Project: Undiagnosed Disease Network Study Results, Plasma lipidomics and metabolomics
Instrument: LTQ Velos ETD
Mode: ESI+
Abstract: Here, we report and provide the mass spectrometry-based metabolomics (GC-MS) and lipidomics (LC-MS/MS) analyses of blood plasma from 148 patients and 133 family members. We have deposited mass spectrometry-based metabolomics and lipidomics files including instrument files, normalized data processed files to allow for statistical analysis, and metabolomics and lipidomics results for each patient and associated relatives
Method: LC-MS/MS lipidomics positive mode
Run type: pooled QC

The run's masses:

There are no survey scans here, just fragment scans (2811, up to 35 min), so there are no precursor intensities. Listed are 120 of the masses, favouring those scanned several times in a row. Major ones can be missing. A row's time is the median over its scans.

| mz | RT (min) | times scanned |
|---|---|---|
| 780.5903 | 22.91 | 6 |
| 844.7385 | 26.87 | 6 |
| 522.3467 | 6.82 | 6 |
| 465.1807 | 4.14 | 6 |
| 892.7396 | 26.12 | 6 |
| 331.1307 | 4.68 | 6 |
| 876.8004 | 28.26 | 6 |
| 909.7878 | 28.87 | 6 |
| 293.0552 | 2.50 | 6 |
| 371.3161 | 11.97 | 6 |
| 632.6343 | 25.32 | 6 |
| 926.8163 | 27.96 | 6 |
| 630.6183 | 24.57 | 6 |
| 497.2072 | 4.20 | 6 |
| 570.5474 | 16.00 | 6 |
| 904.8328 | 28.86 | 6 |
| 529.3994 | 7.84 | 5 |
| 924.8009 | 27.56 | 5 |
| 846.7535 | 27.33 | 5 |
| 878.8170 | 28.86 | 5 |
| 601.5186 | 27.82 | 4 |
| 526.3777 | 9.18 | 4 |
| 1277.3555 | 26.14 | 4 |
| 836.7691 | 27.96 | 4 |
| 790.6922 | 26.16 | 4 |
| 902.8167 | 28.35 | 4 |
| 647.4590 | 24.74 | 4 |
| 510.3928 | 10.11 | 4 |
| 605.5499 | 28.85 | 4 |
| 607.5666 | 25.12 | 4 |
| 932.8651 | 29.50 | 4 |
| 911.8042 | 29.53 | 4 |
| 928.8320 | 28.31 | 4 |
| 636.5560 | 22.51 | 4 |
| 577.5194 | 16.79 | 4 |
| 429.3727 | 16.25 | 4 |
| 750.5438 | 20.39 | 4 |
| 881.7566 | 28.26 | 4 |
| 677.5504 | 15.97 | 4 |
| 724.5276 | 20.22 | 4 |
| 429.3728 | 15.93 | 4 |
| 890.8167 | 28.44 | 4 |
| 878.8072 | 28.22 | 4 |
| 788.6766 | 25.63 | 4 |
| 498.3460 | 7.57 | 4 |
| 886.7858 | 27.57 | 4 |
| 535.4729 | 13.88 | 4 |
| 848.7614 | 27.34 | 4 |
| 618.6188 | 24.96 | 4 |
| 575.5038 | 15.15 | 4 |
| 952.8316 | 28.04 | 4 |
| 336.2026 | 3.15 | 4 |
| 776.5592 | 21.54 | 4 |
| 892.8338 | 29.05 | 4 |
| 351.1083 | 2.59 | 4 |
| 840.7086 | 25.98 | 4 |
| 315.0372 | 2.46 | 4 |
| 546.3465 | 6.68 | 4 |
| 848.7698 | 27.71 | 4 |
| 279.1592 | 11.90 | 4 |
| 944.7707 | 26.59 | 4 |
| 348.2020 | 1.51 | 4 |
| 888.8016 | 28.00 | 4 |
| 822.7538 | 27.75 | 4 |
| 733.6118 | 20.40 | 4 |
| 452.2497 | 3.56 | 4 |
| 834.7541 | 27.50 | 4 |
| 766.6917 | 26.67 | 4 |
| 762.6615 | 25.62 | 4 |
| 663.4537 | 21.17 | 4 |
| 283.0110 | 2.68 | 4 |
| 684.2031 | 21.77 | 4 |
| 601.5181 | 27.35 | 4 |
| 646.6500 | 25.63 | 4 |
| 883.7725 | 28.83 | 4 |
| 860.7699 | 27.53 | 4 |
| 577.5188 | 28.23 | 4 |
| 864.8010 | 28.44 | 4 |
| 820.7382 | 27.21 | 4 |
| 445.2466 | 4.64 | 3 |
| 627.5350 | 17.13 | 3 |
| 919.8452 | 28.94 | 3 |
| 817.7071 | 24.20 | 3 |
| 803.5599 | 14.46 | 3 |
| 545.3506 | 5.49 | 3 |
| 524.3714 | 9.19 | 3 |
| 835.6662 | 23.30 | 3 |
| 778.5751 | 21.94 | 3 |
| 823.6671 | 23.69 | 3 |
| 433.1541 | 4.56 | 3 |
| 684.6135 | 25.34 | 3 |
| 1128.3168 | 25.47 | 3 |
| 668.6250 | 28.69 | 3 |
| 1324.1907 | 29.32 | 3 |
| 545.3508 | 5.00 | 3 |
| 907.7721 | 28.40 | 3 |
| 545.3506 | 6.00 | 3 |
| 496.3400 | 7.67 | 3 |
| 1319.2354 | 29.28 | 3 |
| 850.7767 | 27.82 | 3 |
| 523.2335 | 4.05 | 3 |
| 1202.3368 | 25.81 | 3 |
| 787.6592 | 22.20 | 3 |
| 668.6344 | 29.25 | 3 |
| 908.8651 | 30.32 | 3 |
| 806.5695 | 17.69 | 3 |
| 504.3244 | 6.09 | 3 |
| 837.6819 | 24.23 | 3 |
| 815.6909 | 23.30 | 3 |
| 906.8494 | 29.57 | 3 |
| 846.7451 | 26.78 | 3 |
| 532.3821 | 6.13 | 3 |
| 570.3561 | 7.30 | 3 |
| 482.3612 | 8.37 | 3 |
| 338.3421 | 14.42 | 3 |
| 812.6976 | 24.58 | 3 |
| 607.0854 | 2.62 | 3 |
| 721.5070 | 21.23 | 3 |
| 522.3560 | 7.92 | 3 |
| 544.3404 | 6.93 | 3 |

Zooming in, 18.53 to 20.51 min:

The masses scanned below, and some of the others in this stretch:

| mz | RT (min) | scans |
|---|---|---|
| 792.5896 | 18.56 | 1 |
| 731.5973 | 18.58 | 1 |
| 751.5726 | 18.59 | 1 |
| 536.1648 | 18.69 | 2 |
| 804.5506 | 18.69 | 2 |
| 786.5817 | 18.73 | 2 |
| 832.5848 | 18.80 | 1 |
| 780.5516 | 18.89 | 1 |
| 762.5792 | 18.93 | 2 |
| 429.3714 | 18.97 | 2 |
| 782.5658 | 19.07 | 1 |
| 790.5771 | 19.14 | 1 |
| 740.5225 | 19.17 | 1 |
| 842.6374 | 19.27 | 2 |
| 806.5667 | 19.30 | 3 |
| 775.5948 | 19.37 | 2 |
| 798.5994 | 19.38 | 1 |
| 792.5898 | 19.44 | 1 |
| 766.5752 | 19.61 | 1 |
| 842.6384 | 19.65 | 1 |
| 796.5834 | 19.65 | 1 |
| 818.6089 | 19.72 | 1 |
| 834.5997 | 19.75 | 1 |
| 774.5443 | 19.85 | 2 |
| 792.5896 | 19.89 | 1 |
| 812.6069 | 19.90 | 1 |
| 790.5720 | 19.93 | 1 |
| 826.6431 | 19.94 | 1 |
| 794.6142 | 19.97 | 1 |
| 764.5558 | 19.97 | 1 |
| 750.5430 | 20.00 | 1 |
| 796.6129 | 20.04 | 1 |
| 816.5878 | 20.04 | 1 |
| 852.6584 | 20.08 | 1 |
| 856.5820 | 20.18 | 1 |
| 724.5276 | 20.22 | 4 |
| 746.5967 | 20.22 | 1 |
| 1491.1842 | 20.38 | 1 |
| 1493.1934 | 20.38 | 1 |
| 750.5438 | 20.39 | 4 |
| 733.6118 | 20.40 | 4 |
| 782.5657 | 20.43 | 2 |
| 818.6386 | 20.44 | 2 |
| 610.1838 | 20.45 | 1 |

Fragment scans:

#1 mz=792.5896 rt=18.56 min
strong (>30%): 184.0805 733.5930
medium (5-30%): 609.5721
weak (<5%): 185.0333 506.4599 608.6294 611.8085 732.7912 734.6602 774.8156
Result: Best ion formula, uncertain: C46H83NO7P+.

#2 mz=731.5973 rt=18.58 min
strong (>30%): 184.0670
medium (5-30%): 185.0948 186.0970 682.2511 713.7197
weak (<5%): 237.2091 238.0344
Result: Best ion formula, uncertain: C41H82N2O6P+. The selected precursor is its M+2 isotope peak.

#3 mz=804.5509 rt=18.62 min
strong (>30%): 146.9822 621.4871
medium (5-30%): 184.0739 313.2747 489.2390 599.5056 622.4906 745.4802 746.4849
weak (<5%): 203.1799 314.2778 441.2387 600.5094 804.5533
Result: Ion C44H80NNaO8P+, likely [M+Na]+ of C44H80NO8P; structure open. (p = 0.94).
Peaks:
- m/z 804.5533 C44H80NNaO8P+ (precursor)
- m/z 745.4802 C41H71NaO8P+ loss of C3H9N
- m/z 599.5056 C39H67O4+
- m/z 489.2390 C25H39NaO6P+
- m/z 313.2747 C19H37O3+
- m/z 146.9822 C2H5NaO4P+

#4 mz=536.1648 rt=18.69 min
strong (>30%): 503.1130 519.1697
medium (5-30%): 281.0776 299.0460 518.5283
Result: Likely siloxane background ion. A better scan would help confirm this. (p = 0.93)

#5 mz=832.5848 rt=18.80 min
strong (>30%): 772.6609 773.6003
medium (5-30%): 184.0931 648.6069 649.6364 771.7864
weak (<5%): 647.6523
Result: Best ion formula, uncertain: C48H83NO8P+. A better scan would help confirm this. Much of the strong signal is not assigned to this ion.

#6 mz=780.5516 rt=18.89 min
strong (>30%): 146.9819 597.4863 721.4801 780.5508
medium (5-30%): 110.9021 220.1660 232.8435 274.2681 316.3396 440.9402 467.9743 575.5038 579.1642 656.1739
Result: Ion C42H80NNaO8P+, likely [M+Na]+ of C42H80NO8P; structure open. (p = 0.80).
Peaks:
- m/z 780.5508 C42H80NNaO8P+ (precursor)
- m/z 721.4801 C39H71NaO8P+ loss of C3H9N
- m/z 146.9819 C2H5NaO4P+

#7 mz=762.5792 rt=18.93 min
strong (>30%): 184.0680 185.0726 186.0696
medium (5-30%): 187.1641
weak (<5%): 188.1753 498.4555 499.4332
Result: Best ion formula, uncertain: C45H81NO6P+. Much of the strong signal is not assigned to this ion.

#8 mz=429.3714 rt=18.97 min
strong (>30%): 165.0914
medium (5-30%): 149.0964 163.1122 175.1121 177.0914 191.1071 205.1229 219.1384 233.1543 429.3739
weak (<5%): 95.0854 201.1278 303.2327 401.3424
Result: Composition C29H49O2+; not identified further. (p = 0.99).
Chance of each structure:
- 0.12 Cc1c(C)c2c(c(C)c1O)C=CC(C)(CCCC(C)CCCC(C)CCCC(C)C)O2 as [M+H]+
- 0.09 Tocopherylquinone, CC1=C(C)C(=O)C(CCC(C)(O)CCCC(C)CCCC(C)CCCC(C)C)=C(C)C1=O as [M+H-H2O]+
- 0.04 Cc1c(C)c2c(c(C)c1O)CCC(C)(CCCC(C)CCCC(C)CCCC(C)(C)O)O2 as [M+H-H2O]+
- 0.03 13-hydroxy-alpha-tocopherol, Cc1c(C)c2c(c(C)c1O)CCC(C)(CCCC(C)CCCC(C)CCCC(C)CO)O2 as [M+H-H2O]+
- 0.72 not listed
Peaks:
- m/z 429.3739 C29H49O2+ (precursor)
- m/z 233.1543 C15H21O2+
- m/z 219.1384 C14H19O2+
- m/z 205.1229 C13H17O2+
- m/z 201.1278 C14H17O+
- m/z 191.1071 C12H15O2+
- m/z 177.0914 C11H13O2+
- m/z 175.1121 C12H15O+
- m/z 165.0914 C10H13O2+
- m/z 163.1122 C11H15O+
- m/z 149.0964 C10H13O+

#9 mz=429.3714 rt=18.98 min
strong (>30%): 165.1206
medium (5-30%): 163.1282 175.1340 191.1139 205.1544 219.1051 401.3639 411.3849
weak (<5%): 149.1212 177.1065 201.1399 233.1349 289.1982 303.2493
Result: Best ion formula, uncertain: C29H49O2+. A better scan would help confirm this. Much of the strong signal is not assigned to this ion.

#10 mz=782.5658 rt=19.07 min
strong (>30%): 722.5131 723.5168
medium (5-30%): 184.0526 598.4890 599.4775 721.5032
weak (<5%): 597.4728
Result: Best ion formula, uncertain: C42H82NNaO8P+. A better scan would help confirm this. (p = 0.64).
Peaks:
- m/z 722.5131 C39H74NNaO7P+ loss of C3H8O
- m/z 599.4775 C33H69NaO5P+

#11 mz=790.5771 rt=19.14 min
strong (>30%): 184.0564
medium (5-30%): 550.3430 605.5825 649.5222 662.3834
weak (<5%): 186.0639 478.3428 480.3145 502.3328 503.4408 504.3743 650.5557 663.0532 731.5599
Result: Best ion formula, uncertain: C46H81NO7P+. A better scan would help confirm this.

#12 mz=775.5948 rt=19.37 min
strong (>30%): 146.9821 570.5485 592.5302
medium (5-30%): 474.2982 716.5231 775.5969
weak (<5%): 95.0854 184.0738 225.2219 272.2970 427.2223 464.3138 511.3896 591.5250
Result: Best ion formula, uncertain: C42H84N2O8P+. A better scan would help confirm this. (p = 0.78).
Peaks:
- m/z 775.5969 C42H84N2O8P+ (precursor)
- m/z 716.5231 C39H75NO8P+ loss of C3H9N
- m/z 592.5302 C37H70NO4+
- m/z 474.2982 C24H45NO6P+
- m/z 184.0738 C5H15NO4P+

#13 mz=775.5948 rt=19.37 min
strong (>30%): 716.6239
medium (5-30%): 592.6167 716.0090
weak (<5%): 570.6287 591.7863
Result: Best ion formula, uncertain: C42H84N2O8P+. A better scan would help confirm this.

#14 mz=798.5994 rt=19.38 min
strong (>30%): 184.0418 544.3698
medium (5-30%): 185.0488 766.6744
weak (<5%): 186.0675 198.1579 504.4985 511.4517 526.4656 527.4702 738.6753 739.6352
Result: Best ion formula, uncertain: C45H85NO8P+. A better scan would help confirm this.

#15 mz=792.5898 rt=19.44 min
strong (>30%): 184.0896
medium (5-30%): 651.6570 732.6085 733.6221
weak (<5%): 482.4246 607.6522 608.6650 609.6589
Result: A weak lead: PC 38:4, C46H84NO8P, [M+H-H2O]+. (p = 0.68)

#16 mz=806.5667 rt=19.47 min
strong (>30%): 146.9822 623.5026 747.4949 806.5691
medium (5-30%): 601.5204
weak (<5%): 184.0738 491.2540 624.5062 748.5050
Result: Best ion formula, uncertain: C44H82NNaO8P+. (p = 0.74).
Peaks:
- m/z 806.5691 C44H82NNaO8P+ (precursor)
- m/z 747.4949 C41H73NaO8P+ loss of C3H9N
- m/z 601.5204 C39H69O4+
- m/z 146.9822 C2H5NaO4P+

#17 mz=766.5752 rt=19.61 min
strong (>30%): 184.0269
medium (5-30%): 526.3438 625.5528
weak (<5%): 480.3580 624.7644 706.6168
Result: Best ion formula, uncertain: C44H81NO7P+. A better scan would help confirm this.

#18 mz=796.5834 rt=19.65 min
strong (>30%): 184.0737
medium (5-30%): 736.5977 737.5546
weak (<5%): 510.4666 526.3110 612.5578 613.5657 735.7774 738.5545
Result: Best ion formula, uncertain: C45H83NO8P+. (p = 0.81).
Peaks:
- m/z 612.5578 C37H74NO5+
- m/z 184.0737 C5H15NO4P+

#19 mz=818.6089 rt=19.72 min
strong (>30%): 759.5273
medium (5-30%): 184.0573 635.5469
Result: Best ion formula, uncertain: C48H85NO7P+. A better scan would help confirm this.

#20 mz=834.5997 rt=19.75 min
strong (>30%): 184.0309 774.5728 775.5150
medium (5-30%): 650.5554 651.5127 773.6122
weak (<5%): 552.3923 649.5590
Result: Best ion formula, uncertain: C48H85NO8P+. A better scan would help confirm this.

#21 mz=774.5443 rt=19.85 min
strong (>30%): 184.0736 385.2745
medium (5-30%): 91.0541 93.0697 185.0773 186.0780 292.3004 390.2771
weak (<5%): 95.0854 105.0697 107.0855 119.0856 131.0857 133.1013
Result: Composition C45H77NO7P+; not identified further. (p = 0.99). Class: Glycerophospholipids.
Peaks:
- m/z 390.2771 C20H41NO4P+
- m/z 385.2745 C25H37O3+
- m/z 292.3004 C20H38N+
- m/z 184.0736 C5H15NO4P+
- m/z 133.1013 C10H13+
- m/z 131.0857 C10H11+
- m/z 119.0856 C9H11+
- m/z 105.0697 C8H9+
- m/z 95.0854 C7H11+
- m/z 93.0697 C7H9+
- m/z 91.0541 C7H7+

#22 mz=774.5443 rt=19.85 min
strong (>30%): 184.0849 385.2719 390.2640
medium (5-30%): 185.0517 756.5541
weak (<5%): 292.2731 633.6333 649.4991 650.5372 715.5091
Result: Best ion formula, uncertain: C45H77NO7P+. (p = 0.60).
Peaks:
- m/z 390.2640 C23H36NO4+
- m/z 385.2719 C18H42O6P+

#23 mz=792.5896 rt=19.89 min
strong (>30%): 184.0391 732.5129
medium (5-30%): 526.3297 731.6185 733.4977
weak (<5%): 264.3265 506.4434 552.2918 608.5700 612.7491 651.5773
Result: Best ion formula, uncertain: C46H83NO7P+.

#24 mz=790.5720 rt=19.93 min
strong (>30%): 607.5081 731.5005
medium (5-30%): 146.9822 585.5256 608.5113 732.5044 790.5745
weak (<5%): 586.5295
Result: Ion C44H82NNaO7P+, likely [M+Na]+ of C44H82NO7P; structure open. (p = 0.77). Class: Glycerophospholipids.
Peaks:
- m/z 790.5745 C44H82NNaO7P+ (precursor)
- m/z 731.5005 C41H73NaO7P+ loss of C3H9N
- m/z 585.5256 C39H69O3+
- m/z 146.9822 C2H5NaO4P+

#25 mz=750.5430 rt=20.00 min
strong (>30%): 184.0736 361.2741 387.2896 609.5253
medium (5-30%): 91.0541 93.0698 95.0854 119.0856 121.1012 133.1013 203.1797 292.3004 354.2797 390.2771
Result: Composition C43H77NO7P+; not identified further. (p = 0.99).
Peaks:
- m/z 609.5253 C41H69O3+
- m/z 390.2771 C20H41NO4P+
- m/z 387.2896 C25H39O3+
- m/z 361.2741 C23H37O3+
- m/z 354.2797 C24H36NO+
- m/z 292.3004 C20H38N+
- m/z 203.1797 C15H23+
- m/z 184.0736 C5H15NO4P+
- m/z 133.1013 C10H13+
- m/z 121.1012 C9H13+
- m/z 119.0856 C9H11+
- m/z 95.0854 C7H11+
- m/z 93.0698 C7H9+
- m/z 91.0541 C7H7+

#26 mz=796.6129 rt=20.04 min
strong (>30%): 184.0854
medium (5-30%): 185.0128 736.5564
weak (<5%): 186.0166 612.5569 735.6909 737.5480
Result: Best ion formula, uncertain: C46H85NO7P+. The selected precursor is its M+2 isotope peak. (p = 0.53)

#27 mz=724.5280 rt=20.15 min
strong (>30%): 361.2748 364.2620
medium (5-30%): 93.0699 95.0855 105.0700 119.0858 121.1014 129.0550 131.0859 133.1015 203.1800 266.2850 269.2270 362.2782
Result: Composition C41H75NO7P+; not identified further. (p = 1.00).
Peaks:
- m/z 364.2620 C18H39NO4P+
- m/z 361.2748 C23H37O3+
- m/z 269.2270 C20H29+
- m/z 266.2850 C18H36N+
- m/z 203.1800 C15H23+
- m/z 133.1015 C10H13+
- m/z 131.0859 C10H11+
- m/z 129.0550 C6H9O3+
- m/z 121.1014 C9H13+
- m/z 119.0858 C9H11+
- m/z 105.0700 C8H9+
- m/z 95.0855 C7H11+
- m/z 93.0699 C7H9+

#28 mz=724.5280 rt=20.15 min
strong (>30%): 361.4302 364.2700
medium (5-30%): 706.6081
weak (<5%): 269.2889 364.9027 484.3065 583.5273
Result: Best ion formula, uncertain: C41H75NO7P+.

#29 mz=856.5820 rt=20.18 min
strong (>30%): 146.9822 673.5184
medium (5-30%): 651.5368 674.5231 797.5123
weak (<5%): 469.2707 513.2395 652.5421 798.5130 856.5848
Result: A weak lead: PC 40:6, C48H84NO8P, [M+Na]+. (p = 0.61).
Peaks:
- m/z 856.5848 C48H84NNaO8P+ (precursor)
- m/z 797.5123 C45H75NaO8P+ loss of C3H9N
- m/z 651.5368 C43H71O4+
- m/z 513.2395 C27H39NaO6P+
- m/z 146.9822 C2H5NaO4P+

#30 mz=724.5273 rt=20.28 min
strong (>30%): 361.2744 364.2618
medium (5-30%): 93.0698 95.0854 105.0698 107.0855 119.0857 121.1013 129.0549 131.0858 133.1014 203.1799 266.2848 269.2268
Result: Composition C41H75NO7P+; not identified further. (p = 1.00).
Peaks:
- m/z 364.2618 C18H39NO4P+
- m/z 361.2744 C23H37O3+
- m/z 269.2268 C20H29+
- m/z 266.2848 C18H36N+
- m/z 203.1799 C15H23+
- m/z 133.1014 C10H13+
- m/z 131.0858 C10H11+
- m/z 129.0549 C6H9O3+
- m/z 121.1013 C9H13+
- m/z 119.0857 C9H11+
- m/z 107.0855 C8H11+
- m/z 105.0698 C8H9+
- m/z 95.0854 C7H11+
- m/z 93.0698 C7H9+

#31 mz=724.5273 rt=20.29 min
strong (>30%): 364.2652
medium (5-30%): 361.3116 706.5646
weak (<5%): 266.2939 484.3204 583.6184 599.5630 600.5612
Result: Likely the lipid PE 36:3 (C41H76NO8P, [M+H-H2O]+). (p = 0.80).
Peaks:
- m/z 364.2652 C25H34NO+
- m/z 361.3116 C24H41O2+

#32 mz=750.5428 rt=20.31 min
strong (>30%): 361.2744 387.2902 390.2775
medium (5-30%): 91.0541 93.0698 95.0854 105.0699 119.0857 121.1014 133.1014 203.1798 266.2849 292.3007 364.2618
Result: Composition C43H77NO7P+; not identified further. (p = 1.00).
Peaks:
- m/z 390.2775 C20H41NO4P+
- m/z 387.2902 C25H39O3+
- m/z 364.2618 C18H39NO4P+
- m/z 361.2744 C23H37O3+
- m/z 292.3007 C20H38N+
- m/z 266.2849 C18H36N+
- m/z 203.1798 C15H23+
- m/z 133.1014 C10H13+
- m/z 121.1014 C9H13+
- m/z 119.0857 C9H11+
- m/z 105.0699 C8H9+
- m/z 95.0854 C7H11+
- m/z 93.0698 C7H9+
- m/z 91.0541 C7H7+

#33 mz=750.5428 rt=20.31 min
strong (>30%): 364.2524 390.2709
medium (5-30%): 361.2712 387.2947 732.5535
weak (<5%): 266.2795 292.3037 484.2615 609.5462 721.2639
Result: Composition C43H77NO7P+; not identified further. A better scan would help confirm this.

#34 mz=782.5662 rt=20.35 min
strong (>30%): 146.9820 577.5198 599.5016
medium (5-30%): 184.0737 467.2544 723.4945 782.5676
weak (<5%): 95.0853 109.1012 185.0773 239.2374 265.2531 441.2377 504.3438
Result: [M+Na]+ of PC 34:1, C42H82NO8P. (p = 0.97).
Peaks:
- m/z 782.5676 C42H82NNaO8P+ (precursor)
- m/z 723.4945 C39H73NaO8P+ loss of C3H9N
- m/z 599.5016 C37H68NaO4+
- m/z 467.2544 C23H41NaO6P+
- m/z 146.9820 C2H5NaO4P+

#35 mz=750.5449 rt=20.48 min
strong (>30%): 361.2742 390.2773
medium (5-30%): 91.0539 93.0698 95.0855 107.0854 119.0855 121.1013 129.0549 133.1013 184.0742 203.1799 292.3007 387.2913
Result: Composition C43H77NO7P+; not identified further. (p = 1.00).
Peaks:
- m/z 390.2773 C20H41NO4P+
- m/z 387.2913 C25H39O3+
- m/z 361.2742 C23H37O3+
- m/z 292.3007 C20H38N+
- m/z 203.1799 C15H23+
- m/z 184.0742 C5H15NO4P+
- m/z 133.1013 C10H13+
- m/z 129.0549 C6H9O3+
- m/z 121.1013 C9H13+
- m/z 119.0855 C9H11+
- m/z 107.0854 C8H11+
- m/z 95.0855 C7H11+
- m/z 93.0698 C7H9+
- m/z 91.0539 C7H7+

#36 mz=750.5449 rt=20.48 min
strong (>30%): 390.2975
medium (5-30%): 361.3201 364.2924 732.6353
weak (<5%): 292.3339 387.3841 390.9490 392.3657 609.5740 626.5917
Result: Best ion formula, uncertain: C43H77NO7P+. A better scan would help confirm this.

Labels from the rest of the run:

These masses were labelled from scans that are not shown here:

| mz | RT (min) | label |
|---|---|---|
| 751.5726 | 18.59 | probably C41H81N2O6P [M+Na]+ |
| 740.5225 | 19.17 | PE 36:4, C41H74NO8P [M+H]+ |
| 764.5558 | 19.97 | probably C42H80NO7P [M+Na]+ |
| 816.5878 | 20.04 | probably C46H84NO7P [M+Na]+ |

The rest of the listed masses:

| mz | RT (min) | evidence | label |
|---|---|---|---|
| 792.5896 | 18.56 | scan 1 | tentatively C46H83NO7P+ |
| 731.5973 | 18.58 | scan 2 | perhaps an isotope peak of C41H82N2O6P+ |
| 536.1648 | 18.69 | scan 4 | probably a siloxane background ion |
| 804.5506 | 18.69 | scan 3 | probably C44H80NO8P [M+Na]+ |
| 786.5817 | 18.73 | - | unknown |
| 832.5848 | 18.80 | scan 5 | tentatively C48H83NO8P+ (the spectrum may be mixed) |
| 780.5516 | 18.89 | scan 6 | probably C42H80NO8P [M+Na]+ |
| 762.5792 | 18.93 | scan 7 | tentatively C45H81NO6P+ (the spectrum may be mixed) |
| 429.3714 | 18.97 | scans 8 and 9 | C29H49O2+ |
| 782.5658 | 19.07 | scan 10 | tentatively C42H82NNaO8P+ |
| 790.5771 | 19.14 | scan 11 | tentatively C46H81NO7P+ |
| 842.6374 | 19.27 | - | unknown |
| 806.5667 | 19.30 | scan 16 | tentatively C44H82NNaO8P+ |
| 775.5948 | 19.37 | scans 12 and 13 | tentatively C42H84N2O8P+ |
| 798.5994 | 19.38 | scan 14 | tentatively C45H85NO8P+ |
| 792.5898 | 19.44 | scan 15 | tentatively PC 38:4, C46H84NO8P [M+H-H2O]+ |
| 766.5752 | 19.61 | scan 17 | tentatively C44H81NO7P+ |
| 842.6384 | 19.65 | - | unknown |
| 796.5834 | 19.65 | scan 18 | tentatively C45H83NO8P+ |
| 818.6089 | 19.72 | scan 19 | tentatively C48H85NO7P+ |
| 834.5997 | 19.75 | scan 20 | tentatively C48H85NO8P+ |
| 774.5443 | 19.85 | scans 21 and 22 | C45H77NO7P+ |
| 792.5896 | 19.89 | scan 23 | tentatively C46H83NO7P+ |
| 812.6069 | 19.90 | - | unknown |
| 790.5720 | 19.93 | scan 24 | probably C44H82NO7P [M+Na]+ |
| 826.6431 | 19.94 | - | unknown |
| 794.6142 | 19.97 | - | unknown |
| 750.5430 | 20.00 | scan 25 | C43H77NO7P+ |
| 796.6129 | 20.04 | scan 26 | perhaps an isotope peak of C46H85NO7P+ |
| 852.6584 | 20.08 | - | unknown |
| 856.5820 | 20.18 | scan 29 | tentatively PC 40:6, C48H84NO8P [M+Na]+ |
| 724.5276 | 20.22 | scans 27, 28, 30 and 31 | likely PE 36:3, C41H76NO8P [M+H-H2O]+ |
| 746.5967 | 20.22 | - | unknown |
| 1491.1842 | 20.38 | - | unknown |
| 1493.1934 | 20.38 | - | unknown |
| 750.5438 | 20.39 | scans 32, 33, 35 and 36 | C43H77NO7P+ |
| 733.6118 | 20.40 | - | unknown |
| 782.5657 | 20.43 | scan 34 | PC 34:1, C42H82NO8P [M+Na]+ |
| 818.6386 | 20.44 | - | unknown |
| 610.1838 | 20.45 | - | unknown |